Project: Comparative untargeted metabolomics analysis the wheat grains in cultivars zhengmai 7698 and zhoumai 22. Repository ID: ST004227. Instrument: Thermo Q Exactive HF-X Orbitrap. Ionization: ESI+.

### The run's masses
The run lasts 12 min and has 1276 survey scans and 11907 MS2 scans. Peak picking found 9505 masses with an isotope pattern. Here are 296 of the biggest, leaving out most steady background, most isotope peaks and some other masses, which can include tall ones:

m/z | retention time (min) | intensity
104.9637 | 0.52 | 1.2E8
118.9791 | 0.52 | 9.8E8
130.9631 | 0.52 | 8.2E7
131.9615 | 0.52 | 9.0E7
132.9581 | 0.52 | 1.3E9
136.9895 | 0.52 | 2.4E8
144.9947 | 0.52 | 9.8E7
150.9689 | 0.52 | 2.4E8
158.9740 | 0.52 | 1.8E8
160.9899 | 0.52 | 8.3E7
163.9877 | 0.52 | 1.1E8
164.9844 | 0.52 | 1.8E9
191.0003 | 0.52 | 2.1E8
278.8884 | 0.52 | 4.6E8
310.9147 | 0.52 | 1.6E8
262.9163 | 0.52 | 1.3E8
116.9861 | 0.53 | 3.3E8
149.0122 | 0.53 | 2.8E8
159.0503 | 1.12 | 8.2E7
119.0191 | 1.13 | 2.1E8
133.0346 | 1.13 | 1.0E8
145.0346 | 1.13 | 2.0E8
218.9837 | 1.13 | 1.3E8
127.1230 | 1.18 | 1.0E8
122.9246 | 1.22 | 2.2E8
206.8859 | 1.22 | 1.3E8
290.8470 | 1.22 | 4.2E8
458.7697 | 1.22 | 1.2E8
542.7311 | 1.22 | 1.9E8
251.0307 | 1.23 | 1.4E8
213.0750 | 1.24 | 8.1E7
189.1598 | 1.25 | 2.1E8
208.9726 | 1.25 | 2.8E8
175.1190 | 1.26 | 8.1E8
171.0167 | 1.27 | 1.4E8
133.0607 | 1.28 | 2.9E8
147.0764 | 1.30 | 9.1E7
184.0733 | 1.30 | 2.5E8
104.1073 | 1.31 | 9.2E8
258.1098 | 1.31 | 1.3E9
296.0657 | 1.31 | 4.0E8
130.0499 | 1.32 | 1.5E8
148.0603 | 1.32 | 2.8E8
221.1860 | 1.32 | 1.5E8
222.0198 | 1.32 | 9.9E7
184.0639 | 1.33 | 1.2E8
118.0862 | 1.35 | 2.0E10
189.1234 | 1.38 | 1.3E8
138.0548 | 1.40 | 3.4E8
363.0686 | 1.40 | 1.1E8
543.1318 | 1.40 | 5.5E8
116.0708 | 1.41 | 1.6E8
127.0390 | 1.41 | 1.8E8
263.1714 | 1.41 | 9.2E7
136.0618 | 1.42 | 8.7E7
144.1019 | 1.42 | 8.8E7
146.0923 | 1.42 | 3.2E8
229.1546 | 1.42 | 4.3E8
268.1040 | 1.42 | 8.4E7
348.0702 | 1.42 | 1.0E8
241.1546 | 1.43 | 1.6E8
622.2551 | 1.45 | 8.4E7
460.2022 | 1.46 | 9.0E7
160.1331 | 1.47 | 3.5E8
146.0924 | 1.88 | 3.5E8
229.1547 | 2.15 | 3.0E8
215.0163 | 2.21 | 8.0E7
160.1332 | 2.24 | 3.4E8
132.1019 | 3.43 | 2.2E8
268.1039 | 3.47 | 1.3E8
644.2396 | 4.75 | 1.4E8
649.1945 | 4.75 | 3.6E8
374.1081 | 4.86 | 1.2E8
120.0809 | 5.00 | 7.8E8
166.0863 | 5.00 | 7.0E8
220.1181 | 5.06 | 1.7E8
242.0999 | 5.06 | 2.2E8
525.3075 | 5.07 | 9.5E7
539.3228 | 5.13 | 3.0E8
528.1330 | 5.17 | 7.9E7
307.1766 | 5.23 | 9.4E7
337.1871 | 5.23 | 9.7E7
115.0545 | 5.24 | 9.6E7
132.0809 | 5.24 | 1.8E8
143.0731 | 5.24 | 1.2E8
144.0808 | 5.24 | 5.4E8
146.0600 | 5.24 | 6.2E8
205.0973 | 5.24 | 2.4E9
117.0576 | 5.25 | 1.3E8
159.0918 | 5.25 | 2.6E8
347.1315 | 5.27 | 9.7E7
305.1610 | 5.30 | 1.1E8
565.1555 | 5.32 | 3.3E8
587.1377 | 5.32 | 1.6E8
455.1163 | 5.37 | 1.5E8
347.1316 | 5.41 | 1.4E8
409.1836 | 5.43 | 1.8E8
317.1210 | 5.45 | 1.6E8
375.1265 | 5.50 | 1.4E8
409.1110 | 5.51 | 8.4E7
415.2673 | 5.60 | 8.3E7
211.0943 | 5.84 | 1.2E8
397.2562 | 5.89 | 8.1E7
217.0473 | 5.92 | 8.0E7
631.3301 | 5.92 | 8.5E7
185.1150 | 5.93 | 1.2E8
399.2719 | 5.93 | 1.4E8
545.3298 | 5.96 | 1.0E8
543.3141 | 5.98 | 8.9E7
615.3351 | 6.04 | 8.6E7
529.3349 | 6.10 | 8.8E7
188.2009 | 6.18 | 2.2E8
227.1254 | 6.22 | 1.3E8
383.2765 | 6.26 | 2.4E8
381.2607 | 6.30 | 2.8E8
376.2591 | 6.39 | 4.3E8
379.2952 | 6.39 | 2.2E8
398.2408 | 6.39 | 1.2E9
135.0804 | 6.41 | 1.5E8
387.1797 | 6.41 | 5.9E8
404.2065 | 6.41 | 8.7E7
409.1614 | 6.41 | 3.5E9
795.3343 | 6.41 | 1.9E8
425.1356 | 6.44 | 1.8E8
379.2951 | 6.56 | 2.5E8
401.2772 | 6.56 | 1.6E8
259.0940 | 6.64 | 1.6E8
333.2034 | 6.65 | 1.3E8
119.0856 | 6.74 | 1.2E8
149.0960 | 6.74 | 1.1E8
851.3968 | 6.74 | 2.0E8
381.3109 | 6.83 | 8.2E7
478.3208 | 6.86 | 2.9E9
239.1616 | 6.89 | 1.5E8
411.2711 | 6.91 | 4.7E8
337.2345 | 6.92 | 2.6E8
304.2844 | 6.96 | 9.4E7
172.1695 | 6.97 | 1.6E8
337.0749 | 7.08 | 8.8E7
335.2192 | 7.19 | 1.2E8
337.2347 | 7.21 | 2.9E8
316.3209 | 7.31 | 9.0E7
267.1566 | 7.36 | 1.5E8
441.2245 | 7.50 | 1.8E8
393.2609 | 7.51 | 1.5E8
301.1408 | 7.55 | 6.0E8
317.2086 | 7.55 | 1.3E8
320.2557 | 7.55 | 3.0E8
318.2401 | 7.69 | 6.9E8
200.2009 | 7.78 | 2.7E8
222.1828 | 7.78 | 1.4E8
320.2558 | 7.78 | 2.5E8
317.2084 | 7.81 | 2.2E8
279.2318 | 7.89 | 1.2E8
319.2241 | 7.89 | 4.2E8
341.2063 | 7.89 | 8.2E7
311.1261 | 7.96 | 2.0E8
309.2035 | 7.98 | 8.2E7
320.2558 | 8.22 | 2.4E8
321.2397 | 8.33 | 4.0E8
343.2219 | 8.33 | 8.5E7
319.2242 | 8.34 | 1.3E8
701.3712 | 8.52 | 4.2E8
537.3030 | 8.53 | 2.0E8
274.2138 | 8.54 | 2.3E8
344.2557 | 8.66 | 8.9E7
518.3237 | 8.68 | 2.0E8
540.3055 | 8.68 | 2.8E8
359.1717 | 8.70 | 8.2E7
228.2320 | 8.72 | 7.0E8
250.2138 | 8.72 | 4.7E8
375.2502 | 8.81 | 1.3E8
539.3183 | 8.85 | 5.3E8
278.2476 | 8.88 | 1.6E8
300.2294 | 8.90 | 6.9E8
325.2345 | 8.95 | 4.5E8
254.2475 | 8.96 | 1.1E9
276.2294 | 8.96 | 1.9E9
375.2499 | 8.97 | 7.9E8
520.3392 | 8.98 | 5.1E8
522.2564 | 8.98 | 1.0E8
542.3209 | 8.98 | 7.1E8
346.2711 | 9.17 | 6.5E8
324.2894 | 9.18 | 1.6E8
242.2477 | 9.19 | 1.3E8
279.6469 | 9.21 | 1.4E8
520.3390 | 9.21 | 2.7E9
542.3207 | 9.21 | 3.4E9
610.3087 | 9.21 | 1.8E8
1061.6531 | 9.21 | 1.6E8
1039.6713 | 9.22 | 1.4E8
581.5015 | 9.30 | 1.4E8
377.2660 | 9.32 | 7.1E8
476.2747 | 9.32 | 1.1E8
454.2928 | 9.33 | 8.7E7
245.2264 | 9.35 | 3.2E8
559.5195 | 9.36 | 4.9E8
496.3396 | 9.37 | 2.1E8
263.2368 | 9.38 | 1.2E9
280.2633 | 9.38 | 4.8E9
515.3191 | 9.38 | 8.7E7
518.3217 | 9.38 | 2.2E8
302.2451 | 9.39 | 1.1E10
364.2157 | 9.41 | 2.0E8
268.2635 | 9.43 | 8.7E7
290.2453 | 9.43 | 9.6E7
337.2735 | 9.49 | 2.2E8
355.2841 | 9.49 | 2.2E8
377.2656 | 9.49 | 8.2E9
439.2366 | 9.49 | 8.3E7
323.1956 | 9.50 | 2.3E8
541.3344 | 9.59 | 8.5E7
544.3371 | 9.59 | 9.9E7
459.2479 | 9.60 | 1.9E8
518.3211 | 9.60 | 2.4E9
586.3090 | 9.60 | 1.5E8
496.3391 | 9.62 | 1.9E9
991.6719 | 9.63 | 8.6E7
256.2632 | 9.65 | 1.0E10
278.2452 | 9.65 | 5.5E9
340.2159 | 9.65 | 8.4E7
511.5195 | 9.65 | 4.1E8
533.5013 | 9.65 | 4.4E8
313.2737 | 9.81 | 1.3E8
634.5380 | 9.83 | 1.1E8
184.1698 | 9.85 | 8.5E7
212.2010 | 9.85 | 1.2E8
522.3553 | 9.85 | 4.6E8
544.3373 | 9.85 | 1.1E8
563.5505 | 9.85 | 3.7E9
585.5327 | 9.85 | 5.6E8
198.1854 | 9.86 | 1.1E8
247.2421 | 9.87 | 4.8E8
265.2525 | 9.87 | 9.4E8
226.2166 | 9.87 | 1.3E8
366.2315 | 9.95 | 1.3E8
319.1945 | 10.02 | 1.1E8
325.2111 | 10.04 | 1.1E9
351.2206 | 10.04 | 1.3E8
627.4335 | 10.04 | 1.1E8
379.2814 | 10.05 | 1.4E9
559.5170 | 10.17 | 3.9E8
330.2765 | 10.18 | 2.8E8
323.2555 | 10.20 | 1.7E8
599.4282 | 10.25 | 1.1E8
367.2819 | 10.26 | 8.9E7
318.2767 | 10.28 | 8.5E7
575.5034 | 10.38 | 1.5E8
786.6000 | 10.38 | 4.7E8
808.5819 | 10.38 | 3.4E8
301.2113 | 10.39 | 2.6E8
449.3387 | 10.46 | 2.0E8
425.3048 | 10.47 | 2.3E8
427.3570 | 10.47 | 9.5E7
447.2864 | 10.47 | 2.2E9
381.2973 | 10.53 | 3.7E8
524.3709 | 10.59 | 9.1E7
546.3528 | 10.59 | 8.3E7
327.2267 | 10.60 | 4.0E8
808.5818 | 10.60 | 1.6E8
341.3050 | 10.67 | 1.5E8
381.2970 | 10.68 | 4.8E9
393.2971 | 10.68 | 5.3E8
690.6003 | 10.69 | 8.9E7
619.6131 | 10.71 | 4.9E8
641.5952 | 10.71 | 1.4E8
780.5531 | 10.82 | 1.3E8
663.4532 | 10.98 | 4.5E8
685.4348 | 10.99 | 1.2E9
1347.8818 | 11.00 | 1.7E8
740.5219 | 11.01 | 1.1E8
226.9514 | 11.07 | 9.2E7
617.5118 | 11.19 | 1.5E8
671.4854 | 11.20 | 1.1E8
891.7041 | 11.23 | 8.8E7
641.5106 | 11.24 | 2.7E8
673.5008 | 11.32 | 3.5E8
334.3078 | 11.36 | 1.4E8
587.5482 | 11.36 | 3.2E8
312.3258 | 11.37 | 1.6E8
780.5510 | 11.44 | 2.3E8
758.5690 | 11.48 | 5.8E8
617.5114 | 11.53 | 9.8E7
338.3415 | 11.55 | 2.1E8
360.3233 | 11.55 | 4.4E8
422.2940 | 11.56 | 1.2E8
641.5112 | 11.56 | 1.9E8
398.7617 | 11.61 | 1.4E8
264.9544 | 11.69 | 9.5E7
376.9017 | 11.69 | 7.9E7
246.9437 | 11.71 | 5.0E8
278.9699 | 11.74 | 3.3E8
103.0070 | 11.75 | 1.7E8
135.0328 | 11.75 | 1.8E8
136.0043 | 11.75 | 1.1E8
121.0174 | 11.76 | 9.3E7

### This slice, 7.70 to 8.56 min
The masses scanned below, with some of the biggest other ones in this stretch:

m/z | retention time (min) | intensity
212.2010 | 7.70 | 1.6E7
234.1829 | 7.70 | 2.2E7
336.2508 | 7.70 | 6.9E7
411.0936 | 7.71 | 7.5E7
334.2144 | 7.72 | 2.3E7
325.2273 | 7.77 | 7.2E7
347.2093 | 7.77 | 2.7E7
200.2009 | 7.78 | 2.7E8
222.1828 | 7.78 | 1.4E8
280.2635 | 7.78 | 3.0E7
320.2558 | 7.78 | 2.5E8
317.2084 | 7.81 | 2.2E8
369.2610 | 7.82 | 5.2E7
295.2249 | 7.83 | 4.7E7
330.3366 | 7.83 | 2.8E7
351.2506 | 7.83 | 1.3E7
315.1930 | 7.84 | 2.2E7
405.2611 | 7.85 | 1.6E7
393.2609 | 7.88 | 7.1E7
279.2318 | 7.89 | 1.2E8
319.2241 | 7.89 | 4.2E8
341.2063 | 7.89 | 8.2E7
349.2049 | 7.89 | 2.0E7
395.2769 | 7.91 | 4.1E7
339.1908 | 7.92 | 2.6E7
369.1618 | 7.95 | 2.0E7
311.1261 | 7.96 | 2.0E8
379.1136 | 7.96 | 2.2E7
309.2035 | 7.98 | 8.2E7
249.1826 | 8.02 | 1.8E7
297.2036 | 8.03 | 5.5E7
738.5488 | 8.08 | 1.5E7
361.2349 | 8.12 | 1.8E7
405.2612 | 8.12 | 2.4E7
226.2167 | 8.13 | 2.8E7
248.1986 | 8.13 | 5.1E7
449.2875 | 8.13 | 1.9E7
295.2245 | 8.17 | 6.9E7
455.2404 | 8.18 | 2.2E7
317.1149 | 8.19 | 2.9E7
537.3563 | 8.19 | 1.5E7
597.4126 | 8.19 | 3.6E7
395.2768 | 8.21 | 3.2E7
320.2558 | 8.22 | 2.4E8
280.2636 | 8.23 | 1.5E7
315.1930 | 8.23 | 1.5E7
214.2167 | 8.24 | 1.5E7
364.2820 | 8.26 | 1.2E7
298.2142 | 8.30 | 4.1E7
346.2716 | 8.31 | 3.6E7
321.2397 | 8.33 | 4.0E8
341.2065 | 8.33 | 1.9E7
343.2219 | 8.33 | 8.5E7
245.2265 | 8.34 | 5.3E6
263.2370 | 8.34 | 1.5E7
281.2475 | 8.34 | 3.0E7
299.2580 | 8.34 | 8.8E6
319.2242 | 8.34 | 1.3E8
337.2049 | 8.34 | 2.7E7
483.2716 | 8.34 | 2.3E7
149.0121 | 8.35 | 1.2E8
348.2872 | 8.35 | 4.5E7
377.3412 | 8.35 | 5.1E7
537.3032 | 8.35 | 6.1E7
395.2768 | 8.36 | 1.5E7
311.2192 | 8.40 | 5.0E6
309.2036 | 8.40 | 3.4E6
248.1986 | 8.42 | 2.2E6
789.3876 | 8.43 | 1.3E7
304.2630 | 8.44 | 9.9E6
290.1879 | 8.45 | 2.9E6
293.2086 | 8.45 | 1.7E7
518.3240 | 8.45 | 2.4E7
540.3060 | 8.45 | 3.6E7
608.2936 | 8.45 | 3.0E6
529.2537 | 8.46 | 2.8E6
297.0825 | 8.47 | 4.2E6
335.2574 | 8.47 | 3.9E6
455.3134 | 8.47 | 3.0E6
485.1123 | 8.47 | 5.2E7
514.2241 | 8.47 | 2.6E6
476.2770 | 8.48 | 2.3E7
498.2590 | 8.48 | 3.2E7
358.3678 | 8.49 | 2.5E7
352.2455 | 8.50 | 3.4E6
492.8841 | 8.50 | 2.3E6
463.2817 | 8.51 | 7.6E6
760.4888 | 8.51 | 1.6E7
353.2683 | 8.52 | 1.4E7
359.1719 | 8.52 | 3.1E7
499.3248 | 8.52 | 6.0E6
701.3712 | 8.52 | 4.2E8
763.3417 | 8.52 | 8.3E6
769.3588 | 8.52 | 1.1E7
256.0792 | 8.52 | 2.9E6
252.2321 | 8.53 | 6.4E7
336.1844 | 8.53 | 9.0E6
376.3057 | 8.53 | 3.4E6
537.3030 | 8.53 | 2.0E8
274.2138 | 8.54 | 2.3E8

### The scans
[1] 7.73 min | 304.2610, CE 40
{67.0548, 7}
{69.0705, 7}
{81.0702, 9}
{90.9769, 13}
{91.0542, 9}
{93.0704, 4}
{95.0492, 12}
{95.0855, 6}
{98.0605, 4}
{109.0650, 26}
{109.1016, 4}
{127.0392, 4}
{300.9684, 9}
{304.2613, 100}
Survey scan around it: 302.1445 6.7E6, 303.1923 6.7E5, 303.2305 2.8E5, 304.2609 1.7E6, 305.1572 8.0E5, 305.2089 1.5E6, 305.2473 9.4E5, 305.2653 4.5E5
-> Composition C18H35NNaO+; not identified further. This ion alone may not settle the call. Estimated probability 0.98.
Peak formulas, by exact mass:
- 67.0548: C5H7+
- 69.0705: C5H9+
- 81.0702: C6H9+
- 91.0542: C7H7+
- 93.0704: C7H9+
- 95.0492: C6H7O+
- 95.0855: C7H11+
- 98.0605: C5H8NO+
- 109.0650: C7H9O+
- 109.1016: C8H13+
- 304.2613: precursor

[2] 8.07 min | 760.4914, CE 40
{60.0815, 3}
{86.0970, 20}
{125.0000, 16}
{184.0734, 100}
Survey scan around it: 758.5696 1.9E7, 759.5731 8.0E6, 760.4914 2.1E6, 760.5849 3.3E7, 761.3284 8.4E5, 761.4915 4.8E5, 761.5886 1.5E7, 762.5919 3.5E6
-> Tentative composition C41H72NNaO8P+. Estimated probability 0.84. Class: Glycerophospholipids. This scan alone may not settle the call. The spectrum may be mixed.
Peak formulas, by exact mass:
- 86.0970: C5H12N+

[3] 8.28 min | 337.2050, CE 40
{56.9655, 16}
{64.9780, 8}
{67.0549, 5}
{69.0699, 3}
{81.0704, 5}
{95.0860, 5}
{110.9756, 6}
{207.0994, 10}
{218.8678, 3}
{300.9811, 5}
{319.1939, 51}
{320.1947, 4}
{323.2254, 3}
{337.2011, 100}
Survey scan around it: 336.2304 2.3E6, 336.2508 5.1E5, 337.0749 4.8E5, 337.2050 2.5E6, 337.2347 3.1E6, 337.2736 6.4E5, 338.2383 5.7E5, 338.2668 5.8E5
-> Small ions: 95.0860 C7H11+, 81.0704 C6H9+, 69.0699 C5H9+, 67.0549 C5H7+. The spectrum may be mixed.

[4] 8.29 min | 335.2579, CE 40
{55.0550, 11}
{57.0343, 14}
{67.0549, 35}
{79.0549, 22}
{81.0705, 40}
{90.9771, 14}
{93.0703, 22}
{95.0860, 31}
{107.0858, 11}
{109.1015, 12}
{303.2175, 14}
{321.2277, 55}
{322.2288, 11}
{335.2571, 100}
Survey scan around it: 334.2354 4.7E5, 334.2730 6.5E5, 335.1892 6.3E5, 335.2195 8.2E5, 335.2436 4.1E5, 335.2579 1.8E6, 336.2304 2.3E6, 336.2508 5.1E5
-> Composition C21H35O3+; not identified further. This scan alone may not settle the call. Estimated probability 0.98. The spectrum may be mixed.
Peak formulas, by exact mass:
- 55.0550: C4H7+
- 57.0343: C3H5O+
- 67.0549: C5H7+
- 79.0549: C6H7+
- 81.0705: C6H9+
- 93.0703: C7H9+
- 95.0860: C7H11+
- 107.0858: C8H11+
- 109.1015: C8H13+
- 335.2571: precursor

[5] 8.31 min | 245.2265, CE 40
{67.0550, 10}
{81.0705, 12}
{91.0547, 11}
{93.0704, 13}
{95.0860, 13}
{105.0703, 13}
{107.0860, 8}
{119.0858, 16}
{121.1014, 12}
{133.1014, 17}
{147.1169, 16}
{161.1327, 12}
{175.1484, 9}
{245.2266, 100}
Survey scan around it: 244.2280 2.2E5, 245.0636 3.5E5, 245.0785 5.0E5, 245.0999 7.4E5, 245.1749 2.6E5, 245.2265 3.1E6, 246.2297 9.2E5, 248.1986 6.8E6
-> Composition C18H29+; not identified further. Estimated probability 1.00.
Peak formulas, by exact mass:
- 67.0550: C5H7+
- 81.0705: C6H9+
- 91.0547: C7H7+
- 93.0704: C7H9+
- 95.0860: C7H11+
- 105.0703: C8H9+
- 107.0860: C8H11+
- 119.0858: C9H11+
- 121.1014: C9H13+
- 133.1014: C10H13+
- 147.1169: C11H15+ (loss of C7H14)
- 161.1327: C12H17+ (loss of C6H12)
- 175.1484: C13H19+ (loss of C5H10)
- 245.2266: precursor

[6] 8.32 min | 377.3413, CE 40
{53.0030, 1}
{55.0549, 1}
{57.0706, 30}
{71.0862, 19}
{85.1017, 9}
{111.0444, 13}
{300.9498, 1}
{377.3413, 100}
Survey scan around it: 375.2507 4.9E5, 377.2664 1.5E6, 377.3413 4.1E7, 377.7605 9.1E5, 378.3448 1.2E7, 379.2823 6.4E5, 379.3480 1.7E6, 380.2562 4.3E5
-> Composition C25H45O2+; not identified further. Estimated probability 1.00. Class: Phenols.
Peak formulas, by exact mass:
- 57.0706: C4H9+
- 71.0862: C5H11+
- 85.1017: C6H13+
- 111.0444: C6H7O2+
- 377.3413: precursor

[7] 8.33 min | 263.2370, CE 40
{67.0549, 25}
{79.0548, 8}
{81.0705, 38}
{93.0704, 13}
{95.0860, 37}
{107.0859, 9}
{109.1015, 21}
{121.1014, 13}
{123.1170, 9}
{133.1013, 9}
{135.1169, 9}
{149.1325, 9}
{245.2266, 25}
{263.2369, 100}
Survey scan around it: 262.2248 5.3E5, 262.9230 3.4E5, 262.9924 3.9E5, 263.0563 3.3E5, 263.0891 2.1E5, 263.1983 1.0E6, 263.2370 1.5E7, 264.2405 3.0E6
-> Composition C18H31O+; not identified further. Estimated probability 1.00. Class: Fatty Acyls.
Peak formulas, by exact mass:
- 67.0549: C5H7+
- 79.0548: C6H7+
- 81.0705: C6H9+
- 93.0704: C7H9+
- 95.0860: C7H11+
- 107.0859: C8H11+
- 109.1015: C8H13+
- 121.1014: C9H13+
- 123.1170: C9H15+
- 133.1013: C10H13+
- 135.1169: C10H15+
- 149.1325: C11H17+
- 245.2266: C18H29+ (loss of H2O)
- 263.2369: precursor

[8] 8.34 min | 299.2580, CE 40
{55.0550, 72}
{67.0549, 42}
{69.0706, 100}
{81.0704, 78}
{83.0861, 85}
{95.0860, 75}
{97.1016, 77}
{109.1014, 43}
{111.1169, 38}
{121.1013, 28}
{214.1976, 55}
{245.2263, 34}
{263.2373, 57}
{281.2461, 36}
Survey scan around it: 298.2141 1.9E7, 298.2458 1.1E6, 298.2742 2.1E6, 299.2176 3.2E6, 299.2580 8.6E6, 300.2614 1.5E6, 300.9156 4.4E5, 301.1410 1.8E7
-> Composition C18H35O3+; not identified further. Estimated probability 1.00.
Peak formulas, by exact mass:
- 55.0550: C4H7+
- 67.0549: C5H7+
- 69.0706: C5H9+
- 81.0704: C6H9+
- 83.0861: C6H11+
- 95.0860: C7H11+
- 97.1016: C7H13+
- 109.1014: C8H13+
- 111.1169: C8H15+
- 121.1013: C9H13+
- 245.2263: C18H29+ (loss of 3 H2O)
- 263.2373: C18H31O+ (loss of 2 H2O)

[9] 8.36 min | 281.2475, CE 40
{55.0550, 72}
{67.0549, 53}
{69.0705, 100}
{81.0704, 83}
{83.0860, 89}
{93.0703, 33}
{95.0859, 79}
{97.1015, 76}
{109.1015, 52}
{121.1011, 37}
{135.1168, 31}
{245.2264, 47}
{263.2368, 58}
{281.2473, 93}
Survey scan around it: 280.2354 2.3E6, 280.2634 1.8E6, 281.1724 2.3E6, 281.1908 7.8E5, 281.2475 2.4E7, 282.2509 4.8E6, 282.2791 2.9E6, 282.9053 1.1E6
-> Comes out with scan 8, and together they fit one molecule, C18H34O3, as [M+H]+ there and [M+H-H2O]+ here. So this ion is probably C18H33O2+.
Peak formulas, by exact mass:
- 55.0550: C4H7+
- 67.0549: C5H7+
- 69.0705: C5H9+
- 81.0704: C6H9+
- 83.0860: C6H11+
- 93.0703: C7H9+
- 95.0859: C7H11+
- 97.1015: C7H13+
- 109.1015: C8H13+
- 121.1011: C9H13+
- 135.1168: C10H15+
- 245.2264: C18H29+ (loss of 2 H2O)
- 263.2368: C18H31O+ (loss of H2O)
- 281.2473: precursor

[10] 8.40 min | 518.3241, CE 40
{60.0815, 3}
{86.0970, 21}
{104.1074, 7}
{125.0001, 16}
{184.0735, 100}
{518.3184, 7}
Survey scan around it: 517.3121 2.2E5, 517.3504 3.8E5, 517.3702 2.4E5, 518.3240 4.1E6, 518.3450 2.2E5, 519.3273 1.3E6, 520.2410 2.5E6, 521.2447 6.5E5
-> LPC 18:3, C26H48NO7P, [M+H]+; lysophosphatidylcholine by its class-specific fragments.
Peak formulas, by exact mass:
- 86.0970: C5H12N+
- 104.1074: C5H14NO+
- 125.0001: C2H6O4P+
- 184.0735: C5H15NO4P+

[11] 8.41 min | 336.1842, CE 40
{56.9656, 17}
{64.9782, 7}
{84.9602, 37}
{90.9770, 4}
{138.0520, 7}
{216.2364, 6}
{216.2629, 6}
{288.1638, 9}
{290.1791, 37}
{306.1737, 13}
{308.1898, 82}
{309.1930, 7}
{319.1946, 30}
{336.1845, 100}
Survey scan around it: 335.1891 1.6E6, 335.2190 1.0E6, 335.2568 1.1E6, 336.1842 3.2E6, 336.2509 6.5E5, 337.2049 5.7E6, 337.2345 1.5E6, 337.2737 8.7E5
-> Reads as calcium adduct ion (CaC17H30NO3+). Estimated probability 0.50.

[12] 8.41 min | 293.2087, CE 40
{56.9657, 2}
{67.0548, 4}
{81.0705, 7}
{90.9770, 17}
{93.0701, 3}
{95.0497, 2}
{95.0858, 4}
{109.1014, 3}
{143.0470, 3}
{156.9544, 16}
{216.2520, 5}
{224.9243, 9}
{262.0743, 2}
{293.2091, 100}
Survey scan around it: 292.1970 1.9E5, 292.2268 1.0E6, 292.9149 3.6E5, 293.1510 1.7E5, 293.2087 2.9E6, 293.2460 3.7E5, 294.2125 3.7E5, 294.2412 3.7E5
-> Tentative composition C16H30NaO3+. This ion alone may not settle the call.

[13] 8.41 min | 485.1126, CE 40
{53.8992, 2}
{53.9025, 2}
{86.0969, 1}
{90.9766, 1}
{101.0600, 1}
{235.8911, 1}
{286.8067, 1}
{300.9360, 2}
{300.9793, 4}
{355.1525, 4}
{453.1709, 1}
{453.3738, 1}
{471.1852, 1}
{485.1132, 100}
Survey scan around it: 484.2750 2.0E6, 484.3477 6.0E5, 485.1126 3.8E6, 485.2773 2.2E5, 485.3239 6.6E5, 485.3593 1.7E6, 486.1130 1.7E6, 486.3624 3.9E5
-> Tentative composition C23H21F3N2NaO3S+. This ion alone may not settle the call.

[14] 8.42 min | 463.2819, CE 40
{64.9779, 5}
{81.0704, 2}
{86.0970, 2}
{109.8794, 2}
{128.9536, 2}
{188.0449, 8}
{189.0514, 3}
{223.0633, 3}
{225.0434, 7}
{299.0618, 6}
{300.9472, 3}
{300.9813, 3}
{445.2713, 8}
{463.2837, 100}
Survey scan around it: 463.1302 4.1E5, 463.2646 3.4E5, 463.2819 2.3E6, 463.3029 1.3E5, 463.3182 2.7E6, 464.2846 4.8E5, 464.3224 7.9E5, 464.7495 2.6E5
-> Mass differences fit H2O to 445.2713. Small ions: 86.0970 C5H12N+, 81.0704 C6H9+. Often a marker: 86.0970 (leucine or isoleucine immonium); isomers are possible. The spectrum may be mixed.

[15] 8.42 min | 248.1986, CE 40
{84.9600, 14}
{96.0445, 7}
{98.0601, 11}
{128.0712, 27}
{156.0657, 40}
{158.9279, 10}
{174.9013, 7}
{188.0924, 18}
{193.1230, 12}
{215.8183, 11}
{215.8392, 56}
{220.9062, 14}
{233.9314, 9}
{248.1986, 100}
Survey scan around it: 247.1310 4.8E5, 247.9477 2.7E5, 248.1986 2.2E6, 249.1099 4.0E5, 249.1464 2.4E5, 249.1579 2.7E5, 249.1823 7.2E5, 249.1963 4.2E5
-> Small ions: 98.0601 C5H8NO+.

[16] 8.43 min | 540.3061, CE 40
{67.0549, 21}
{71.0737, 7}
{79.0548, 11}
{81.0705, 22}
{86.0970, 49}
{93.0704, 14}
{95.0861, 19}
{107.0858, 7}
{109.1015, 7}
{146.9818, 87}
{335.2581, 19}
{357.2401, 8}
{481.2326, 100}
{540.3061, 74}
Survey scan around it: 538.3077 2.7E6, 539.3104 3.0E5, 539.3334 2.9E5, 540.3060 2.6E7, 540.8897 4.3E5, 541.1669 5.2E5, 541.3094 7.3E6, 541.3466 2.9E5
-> Comes out with scan 10, and the two masses fit one molecule, C26H48NO7P, as [M+H]+ there and [M+Na]+ here. A weak lead: LPC 18:3, C26H48NO7P, [M+Na]+. Estimated probability 0.63.
Peak formulas, by exact mass:
- 67.0549: C5H7+
- 79.0548: C6H7+
- 81.0705: C6H9+
- 86.0970: C5H12N+
- 93.0704: C7H9+
- 95.0861: C7H11+
- 107.0858: C8H11+
- 109.1015: C8H13+
- 146.9818: C2H5NaO4P+
- 481.2326: C23H39NaO7P+ (loss of C3H9N)
- 540.3061: precursor

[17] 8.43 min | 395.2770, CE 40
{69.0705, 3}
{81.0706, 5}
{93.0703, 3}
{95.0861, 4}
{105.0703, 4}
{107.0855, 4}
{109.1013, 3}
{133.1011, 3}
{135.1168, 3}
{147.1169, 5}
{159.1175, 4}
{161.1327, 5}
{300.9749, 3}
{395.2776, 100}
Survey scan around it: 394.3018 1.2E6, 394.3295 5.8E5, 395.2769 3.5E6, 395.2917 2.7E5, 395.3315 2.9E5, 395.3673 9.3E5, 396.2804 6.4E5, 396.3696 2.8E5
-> Small ions: 161.1327 C12H17+, 159.1175 C12H15+, 147.1169 C11H15+, 135.1168 C10H15+, 133.1011 C10H13+, 109.1013 C8H13+, 107.0855 C8H11+, 105.0703 C8H9+, 95.0861 C7H11+, 93.0703 C7H9+, 81.0706 C6H9+, 69.0705 C5H9+.

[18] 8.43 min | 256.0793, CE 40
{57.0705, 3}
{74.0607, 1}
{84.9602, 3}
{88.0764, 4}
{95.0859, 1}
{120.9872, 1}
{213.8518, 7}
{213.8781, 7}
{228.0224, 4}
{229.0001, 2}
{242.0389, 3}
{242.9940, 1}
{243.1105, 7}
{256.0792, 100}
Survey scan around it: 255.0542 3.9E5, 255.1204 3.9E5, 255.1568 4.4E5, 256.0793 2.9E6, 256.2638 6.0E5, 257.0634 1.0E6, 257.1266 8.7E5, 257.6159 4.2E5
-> Small ions: 88.0764 C4H10NO+, 74.0607 C3H8NO+, 57.0705 C4H9+.

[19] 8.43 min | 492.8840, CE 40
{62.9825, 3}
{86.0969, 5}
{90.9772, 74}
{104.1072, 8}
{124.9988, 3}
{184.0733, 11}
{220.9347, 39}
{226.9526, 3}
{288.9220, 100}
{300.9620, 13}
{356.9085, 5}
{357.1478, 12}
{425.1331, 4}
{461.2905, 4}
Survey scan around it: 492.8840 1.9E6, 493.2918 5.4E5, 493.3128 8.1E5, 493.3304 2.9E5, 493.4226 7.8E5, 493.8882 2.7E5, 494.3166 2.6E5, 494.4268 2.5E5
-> Likely inorganic or metal-containing ion. Estimated probability 0.80. The spectrum may be mixed.

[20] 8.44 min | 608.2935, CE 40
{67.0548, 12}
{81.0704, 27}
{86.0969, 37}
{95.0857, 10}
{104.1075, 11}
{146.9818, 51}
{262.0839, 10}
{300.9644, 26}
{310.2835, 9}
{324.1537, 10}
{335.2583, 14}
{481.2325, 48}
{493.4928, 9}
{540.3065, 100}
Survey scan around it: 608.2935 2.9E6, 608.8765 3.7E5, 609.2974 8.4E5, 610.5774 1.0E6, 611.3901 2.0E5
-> Small ions: 104.1075 C5H14NO+, 95.0857 C7H11+, 86.0969 C5H12N+, 81.0704 C6H9+, 67.0548 C5H7+. Often a marker: 86.0969 (leucine or isoleucine immonium); isomers are possible.

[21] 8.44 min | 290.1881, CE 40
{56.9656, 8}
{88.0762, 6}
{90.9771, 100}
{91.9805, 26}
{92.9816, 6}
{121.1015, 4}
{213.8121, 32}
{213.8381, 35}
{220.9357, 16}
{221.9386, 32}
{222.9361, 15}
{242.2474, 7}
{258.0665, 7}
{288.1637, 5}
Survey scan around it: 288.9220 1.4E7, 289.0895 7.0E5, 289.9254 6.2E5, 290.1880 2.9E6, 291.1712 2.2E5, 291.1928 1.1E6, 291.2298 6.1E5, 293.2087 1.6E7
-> Composition C16H29KNO+; not identified further. This ion alone may not settle the call. Some main peaks are unassigned, so the spectrum may be mixed.

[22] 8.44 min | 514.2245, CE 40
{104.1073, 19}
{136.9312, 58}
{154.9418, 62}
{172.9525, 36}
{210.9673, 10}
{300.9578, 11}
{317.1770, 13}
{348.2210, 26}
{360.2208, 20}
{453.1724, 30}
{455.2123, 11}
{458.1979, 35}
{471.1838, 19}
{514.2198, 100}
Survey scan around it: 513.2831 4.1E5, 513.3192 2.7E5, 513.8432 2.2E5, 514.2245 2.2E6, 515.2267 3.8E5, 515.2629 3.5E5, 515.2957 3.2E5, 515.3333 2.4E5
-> Small ions: 104.1073 C5H14NO+. Often a marker: 104.1073 (choline); isomers are possible.

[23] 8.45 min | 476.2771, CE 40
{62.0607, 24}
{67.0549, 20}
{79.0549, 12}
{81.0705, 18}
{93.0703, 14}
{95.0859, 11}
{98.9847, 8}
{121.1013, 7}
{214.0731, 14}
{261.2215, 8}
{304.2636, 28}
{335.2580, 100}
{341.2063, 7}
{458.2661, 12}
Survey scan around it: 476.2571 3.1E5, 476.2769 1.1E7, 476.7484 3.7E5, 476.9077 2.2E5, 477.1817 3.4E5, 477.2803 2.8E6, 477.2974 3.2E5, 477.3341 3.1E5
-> LPE 18:3, C23H42NO7P, [M+H]+; lysophosphatidylethanolamine by its class-specific fragments. Double-bond position and branching are not determined.
Peak formulas, by exact mass:
- 62.0607: C2H8NO+
- 67.0549: C5H7+
- 79.0549: C6H7+
- 81.0705: C6H9+
- 93.0703: C7H9+
- 95.0859: C7H11+
- 98.9847: H4O4P+
- 121.1013: C9H13+
- 261.2215: C18H29O+
- 304.2636: C20H34NO+
- 335.2580: C21H35O3+
- 458.2661: C23H41NO6P+ (loss of H2O)

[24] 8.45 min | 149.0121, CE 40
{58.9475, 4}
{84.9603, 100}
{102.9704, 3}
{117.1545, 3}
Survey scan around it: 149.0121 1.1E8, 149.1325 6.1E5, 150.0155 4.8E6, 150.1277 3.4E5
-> Likely inorganic or metal-containing ion. Estimated probability 0.65.

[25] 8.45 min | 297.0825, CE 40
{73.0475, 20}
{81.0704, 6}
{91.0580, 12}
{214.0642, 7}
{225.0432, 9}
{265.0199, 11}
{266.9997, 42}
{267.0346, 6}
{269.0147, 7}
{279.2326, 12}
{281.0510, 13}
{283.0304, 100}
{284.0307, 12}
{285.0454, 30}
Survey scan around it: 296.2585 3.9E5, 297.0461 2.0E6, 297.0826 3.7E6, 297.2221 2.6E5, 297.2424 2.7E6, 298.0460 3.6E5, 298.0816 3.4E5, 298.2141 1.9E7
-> Small ions: 81.0704 C6H9+. The spectrum may be mixed.

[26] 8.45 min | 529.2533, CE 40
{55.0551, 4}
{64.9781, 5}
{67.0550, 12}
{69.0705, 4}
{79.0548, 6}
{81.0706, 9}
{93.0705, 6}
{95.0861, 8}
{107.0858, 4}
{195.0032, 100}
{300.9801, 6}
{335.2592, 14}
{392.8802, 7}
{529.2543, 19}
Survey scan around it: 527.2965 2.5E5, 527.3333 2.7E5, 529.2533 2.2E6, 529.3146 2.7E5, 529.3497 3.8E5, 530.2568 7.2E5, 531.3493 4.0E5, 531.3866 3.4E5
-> A weak lead: LPG 18:3, C24H43O9P, [M+Na]+. Estimated probability 0.69.
Peak formulas, by exact mass:
- 67.0550: C5H7+
- 79.0548: C6H7+
- 81.0706: C6H9+
- 93.0705: C7H9+
- 95.0861: C7H11+
- 107.0858: C8H11+
- 195.0032: C3H9NaO6P+
- 335.2592: C21H35O3+
- 529.2543: precursor

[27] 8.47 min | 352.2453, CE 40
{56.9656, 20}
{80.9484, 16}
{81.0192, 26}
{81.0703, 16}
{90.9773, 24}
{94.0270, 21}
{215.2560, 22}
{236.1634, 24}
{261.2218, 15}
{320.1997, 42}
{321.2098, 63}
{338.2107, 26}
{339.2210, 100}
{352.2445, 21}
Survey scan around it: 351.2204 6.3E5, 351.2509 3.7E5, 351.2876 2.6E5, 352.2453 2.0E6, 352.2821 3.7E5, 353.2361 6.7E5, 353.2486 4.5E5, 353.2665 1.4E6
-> Tentative composition C18H35NNaO4+. This ion alone may not settle the call. Some main peaks are unassigned, so the spectrum may be mixed.

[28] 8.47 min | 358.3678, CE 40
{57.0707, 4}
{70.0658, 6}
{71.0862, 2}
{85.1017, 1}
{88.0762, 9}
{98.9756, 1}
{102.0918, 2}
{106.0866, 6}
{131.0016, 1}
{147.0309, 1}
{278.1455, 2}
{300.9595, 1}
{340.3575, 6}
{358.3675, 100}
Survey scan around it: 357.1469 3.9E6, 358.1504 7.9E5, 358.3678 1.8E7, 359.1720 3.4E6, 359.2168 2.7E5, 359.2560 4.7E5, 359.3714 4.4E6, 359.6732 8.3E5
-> Composition C22H48NO2+; not identified further. Estimated probability 1.00.
Peak formulas, by exact mass:
- 57.0707: C4H9+
- 71.0862: C5H11+
- 85.1017: C6H13+
- 340.3575: C22H46NO+ (loss of H2O)
- 358.3675: precursor

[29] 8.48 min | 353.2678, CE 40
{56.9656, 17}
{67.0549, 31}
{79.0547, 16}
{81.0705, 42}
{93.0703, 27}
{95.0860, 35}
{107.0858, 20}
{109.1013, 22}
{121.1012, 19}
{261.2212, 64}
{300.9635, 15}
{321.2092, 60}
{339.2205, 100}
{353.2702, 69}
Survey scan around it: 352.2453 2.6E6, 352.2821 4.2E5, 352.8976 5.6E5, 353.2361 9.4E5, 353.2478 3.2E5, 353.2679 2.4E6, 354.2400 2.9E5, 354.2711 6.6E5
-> Tentative composition C21H37O4+. Estimated probability 0.88.
Peak formulas, by exact mass:
- 67.0549: C5H7+
- 79.0547: C6H7+
- 81.0705: C6H9+
- 93.0703: C7H9+
- 95.0860: C7H11+
- 107.0858: C8H11+
- 109.1013: C8H13+
- 121.1012: C9H13+
- 261.2212: C18H29O+ (loss of C3H8O3)
- 353.2702: precursor

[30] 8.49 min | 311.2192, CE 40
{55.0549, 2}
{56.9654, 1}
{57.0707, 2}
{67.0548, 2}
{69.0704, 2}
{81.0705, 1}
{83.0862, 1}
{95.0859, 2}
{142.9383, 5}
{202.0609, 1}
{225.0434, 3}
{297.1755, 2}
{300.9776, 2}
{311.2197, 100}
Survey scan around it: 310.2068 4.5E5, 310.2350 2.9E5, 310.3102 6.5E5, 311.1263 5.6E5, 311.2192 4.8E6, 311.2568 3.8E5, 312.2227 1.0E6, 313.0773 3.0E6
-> C16H32NaO4+; most likely C16H32O4 as [M+Na]+. No structure assigned.

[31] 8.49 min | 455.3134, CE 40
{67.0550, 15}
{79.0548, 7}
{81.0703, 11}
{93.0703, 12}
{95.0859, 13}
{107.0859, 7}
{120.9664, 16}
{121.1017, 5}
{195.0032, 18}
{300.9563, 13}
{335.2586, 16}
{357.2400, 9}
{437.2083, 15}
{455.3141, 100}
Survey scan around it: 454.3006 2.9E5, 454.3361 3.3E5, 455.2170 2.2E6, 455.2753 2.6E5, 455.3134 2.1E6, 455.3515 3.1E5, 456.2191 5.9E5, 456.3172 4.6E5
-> Small ions: 121.1017 C9H13+, 107.0859 C8H11+, 95.0859 C7H11+, 93.0703 C7H9+, 81.0703 C6H9+, 79.0548 C6H7+, 67.0550 C5H7+. The spectrum may be mixed.

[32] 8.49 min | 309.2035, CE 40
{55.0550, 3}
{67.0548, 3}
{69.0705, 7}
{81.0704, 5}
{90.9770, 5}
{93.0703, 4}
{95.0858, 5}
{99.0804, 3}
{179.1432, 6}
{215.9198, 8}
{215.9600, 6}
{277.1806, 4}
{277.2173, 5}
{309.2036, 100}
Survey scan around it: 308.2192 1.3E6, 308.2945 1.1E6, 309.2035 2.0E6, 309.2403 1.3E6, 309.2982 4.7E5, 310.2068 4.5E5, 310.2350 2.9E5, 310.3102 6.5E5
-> Tentative composition C16H30NaO4+. The call may need more than this one scan. Estimated probability 0.82. The spectrum may be mixed.
Peak formulas, by exact mass:
- 55.0550: C4H7+
- 67.0548: C5H7+
- 69.0705: C5H9+
- 81.0704: C6H9+
- 93.0703: C7H9+
- 95.0858: C7H11+
- 99.0804: C6H11O+
- 179.1432: C12H19O+
- 309.2036: precursor

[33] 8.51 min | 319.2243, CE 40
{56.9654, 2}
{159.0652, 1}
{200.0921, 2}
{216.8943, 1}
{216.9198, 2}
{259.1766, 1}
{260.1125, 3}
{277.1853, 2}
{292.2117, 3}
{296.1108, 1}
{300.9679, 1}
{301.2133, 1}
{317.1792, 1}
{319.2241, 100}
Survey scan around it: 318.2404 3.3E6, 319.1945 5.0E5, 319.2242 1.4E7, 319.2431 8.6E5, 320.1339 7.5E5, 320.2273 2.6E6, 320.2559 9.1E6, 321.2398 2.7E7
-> Composition C18H32NaO3+; not identified further. Possibly formed in the source.

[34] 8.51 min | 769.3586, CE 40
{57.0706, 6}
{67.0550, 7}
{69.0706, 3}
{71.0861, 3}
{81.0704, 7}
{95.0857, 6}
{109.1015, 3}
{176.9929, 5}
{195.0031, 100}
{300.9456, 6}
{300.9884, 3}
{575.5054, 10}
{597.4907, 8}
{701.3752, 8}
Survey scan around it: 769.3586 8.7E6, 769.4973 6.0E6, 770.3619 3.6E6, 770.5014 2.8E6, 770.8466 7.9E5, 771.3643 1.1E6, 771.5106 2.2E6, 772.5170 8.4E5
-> Small ions: 95.0857 C7H11+, 81.0704 C6H9+, 67.0550 C5H7+, 57.0706 C4H9+.

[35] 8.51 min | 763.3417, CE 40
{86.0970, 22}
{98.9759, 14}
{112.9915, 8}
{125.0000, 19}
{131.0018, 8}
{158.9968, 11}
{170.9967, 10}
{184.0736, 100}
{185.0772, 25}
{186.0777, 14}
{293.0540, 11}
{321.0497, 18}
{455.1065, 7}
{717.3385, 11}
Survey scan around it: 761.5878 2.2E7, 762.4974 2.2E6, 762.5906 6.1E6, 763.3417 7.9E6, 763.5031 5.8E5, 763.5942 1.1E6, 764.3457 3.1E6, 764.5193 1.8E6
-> Mass differences fit CH2O2 to 717.3385. Small ions: 86.0970 C5H12N+.

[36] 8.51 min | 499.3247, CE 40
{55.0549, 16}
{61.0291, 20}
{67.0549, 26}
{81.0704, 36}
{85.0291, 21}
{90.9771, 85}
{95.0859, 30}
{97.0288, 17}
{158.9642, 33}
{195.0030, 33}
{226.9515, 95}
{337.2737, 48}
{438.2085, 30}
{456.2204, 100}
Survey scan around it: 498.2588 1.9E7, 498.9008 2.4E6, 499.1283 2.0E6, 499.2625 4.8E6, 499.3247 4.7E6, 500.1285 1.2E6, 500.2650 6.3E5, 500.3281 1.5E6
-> Mass differences fit C6H10O5 to 337.2737. Small ions: 97.0288 C5H5O2+, 95.0859 C7H11+, 85.0291 C4H5O2+, 81.0704 C6H9+, 67.0549 C5H7+, 61.0291 C2H5O2+, 55.0549 C4H7+. The spectrum may be mixed.

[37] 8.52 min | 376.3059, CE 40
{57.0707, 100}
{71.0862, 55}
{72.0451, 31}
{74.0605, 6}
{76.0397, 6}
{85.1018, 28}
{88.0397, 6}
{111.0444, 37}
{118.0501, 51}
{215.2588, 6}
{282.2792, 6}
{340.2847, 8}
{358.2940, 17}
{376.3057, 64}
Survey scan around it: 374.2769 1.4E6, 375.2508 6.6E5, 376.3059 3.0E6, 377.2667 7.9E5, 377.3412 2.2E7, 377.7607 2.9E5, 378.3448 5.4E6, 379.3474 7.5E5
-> C20H42NO5+; most likely C20H41NO5 as [M+H]+. No structure assigned. Estimated probability 0.94.
Structure candidates for C20H41NO5 [M+H]+, most likely first:
- CCCCCCCCCCCCCCC(O)C(O)C(CO)NCC(=O)O (in silico) (0.12)
- something else (0.88)
Peak formulas, by exact mass:
- 57.0707: C4H9+
- 71.0862: C5H11+
- 72.0451: C3H6NO+
- 74.0605: C3H8NO+
- 76.0397: C2H6NO2+
- 85.1018: C6H13+
- 88.0397: C3H6NO2+
- 111.0444: C6H7O2+
- 118.0501: C4H8NO3+
- 282.2792: C18H36NO+ (loss of C2H6O4)
- 340.2847: C20H38NO3+ (loss of 2 H2O)
- 376.3057: precursor

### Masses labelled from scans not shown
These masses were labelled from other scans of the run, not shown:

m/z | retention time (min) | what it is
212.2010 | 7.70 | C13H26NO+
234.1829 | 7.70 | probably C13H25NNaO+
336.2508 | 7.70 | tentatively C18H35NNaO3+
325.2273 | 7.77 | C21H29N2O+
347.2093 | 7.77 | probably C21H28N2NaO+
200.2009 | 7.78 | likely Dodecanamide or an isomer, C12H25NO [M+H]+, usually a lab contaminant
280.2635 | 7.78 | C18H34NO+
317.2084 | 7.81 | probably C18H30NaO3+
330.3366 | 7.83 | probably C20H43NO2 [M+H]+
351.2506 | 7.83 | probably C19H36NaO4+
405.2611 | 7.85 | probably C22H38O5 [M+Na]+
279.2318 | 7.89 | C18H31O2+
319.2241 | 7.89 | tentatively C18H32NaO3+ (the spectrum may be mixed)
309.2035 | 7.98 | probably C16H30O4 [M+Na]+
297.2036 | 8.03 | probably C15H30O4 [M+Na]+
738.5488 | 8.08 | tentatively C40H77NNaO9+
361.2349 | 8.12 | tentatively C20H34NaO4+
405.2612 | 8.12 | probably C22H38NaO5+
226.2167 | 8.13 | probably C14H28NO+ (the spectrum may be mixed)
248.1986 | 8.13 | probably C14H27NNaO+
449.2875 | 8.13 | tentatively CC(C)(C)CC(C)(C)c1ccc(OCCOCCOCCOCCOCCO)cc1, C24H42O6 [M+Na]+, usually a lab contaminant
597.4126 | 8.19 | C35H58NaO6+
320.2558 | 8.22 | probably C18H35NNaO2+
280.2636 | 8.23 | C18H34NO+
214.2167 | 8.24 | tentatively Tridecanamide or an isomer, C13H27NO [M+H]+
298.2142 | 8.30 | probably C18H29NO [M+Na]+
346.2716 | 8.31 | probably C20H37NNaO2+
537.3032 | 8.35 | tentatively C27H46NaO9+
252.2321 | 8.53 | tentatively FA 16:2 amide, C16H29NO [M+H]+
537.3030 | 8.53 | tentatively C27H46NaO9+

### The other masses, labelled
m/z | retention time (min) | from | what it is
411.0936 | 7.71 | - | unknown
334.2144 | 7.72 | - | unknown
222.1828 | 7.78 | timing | probably [M+Na]+ of the molecule that gives 200.2009 (likely Dodecanamide or an isomer), usually a lab contaminant
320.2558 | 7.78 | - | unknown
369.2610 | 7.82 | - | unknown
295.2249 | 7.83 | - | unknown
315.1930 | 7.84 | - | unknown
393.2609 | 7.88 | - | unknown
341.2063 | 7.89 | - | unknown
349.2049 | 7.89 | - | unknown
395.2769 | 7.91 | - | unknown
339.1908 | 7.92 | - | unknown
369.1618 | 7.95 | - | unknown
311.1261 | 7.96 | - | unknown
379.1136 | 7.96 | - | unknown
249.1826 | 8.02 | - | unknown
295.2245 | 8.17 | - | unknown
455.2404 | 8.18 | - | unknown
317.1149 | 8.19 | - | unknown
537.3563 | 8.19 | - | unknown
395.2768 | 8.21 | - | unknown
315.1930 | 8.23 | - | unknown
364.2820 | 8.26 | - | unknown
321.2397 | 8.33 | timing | probably [M+Na]+ of the molecule that gives 299.2580 (C18H34O3)
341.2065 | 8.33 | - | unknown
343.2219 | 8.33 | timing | probably [M+2Na-H]+ of the molecule that gives 299.2580 (C18H34O3)
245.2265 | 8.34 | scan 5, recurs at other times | C18H29+ (perhaps background, or a peak's tail)
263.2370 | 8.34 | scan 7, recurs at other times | C18H31O+ (perhaps background, or a peak's tail)
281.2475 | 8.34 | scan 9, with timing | probably [M+H-H2O]+ of the molecule that gives 299.2580 (C18H34O3)
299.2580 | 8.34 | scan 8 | C18H35O3+, which with 321.2397, 281.2475 and 343.2219 fits [M+H]+ of C18H34O3
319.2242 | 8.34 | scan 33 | probably C18H32NaO3+
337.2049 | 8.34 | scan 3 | unknown
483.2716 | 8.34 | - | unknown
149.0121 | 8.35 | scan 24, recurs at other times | probably an inorganic or metal-containing ion (perhaps background, or a peak's tail)
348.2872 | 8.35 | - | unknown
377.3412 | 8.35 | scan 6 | C25H45O2+
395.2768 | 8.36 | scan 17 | unknown
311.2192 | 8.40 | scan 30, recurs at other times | probably C16H32O4 [M+Na]+ (perhaps background, or a peak's tail)
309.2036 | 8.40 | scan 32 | tentatively C16H30NaO4+ (the spectrum may be mixed)
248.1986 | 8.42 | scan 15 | unknown
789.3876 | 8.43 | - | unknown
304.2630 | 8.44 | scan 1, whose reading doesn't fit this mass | unknown
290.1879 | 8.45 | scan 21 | probably C16H29KNO+ (the spectrum may be mixed)
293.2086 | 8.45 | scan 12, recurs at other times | tentatively C16H30NaO3+ (perhaps background, or a peak's tail)
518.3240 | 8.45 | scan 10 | LPC 18:3, C26H48NO7P [M+H]+
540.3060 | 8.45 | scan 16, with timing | probably [M+Na]+ of the molecule that gives 518.3240 (LPC 18:3)
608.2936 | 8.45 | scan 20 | unknown
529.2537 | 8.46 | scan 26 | tentatively LPG 18:3, C24H43O9P [M+Na]+
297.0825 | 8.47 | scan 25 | unknown
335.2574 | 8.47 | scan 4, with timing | C21H35O3+, probably an in-source fragment of the molecule that gives 476.2770 (LPE 18:3)
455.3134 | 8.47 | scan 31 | unknown
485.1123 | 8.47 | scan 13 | tentatively C23H21F3N2NaO3S+
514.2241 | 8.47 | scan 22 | unknown
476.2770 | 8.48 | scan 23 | LPE 18:3, C23H42NO7P [M+H]+
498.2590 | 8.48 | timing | probably [M+Na]+ of the molecule that gives 476.2770 (LPE 18:3)
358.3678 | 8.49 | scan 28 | C22H48NO2+
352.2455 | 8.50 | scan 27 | tentatively C18H35NNaO4+ (the spectrum may be mixed)
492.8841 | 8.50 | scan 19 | probably an inorganic or metal-containing ion
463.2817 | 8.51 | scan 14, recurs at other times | unknown (perhaps background, or a peak's tail)
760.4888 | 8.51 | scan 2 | tentatively C41H72NNaO8P+ (the spectrum may be mixed)
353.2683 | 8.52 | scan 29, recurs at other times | tentatively C21H37O4+ (perhaps background, or a peak's tail)
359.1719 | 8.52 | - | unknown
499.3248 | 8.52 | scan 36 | unknown
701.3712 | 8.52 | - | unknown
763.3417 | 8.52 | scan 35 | unknown
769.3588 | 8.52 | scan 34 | unknown
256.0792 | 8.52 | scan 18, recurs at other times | unknown (perhaps background, or a peak's tail)
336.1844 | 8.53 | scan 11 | probably a calcium adduct ion
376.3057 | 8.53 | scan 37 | probably C20H41NO5 [M+H]+
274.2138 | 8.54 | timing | probably [M+Na]+ of the molecule that gives 252.2321 (tentatively FA 16:2 amide)

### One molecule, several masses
- At 7.78 min, 2 masses probably come from one molecule, likely Dodecanamide or an isomer (C12H25NO), usually a lab contaminant: 200.2009 [M+H]+ and 222.1828 [M+Na]+.
- At 8.34 min, 4 masses probably come from one molecule, C18H34O3: 299.2580 [M+H]+, 321.2397 [M+Na]+, 281.2475 [M+H-H2O]+ and 343.2219 [M+2Na-H]+.
- At 8.45 min, 2 masses probably come from one molecule, LPC 18:3 (C26H48NO7P): 518.3240 [M+H]+ and 540.3060 [M+Na]+.
- At 8.48 min, 3 masses probably come from one molecule, LPE 18:3 (C23H42NO7P): 476.2770 [M+H]+, 498.2590 [M+Na]+ and 335.2574 fragment.
- At 8.53 min, 2 masses probably come from one molecule, tentatively FA 16:2 amide (C16H29NO): 252.2321 [M+H]+ and 274.2138 [M+Na]+.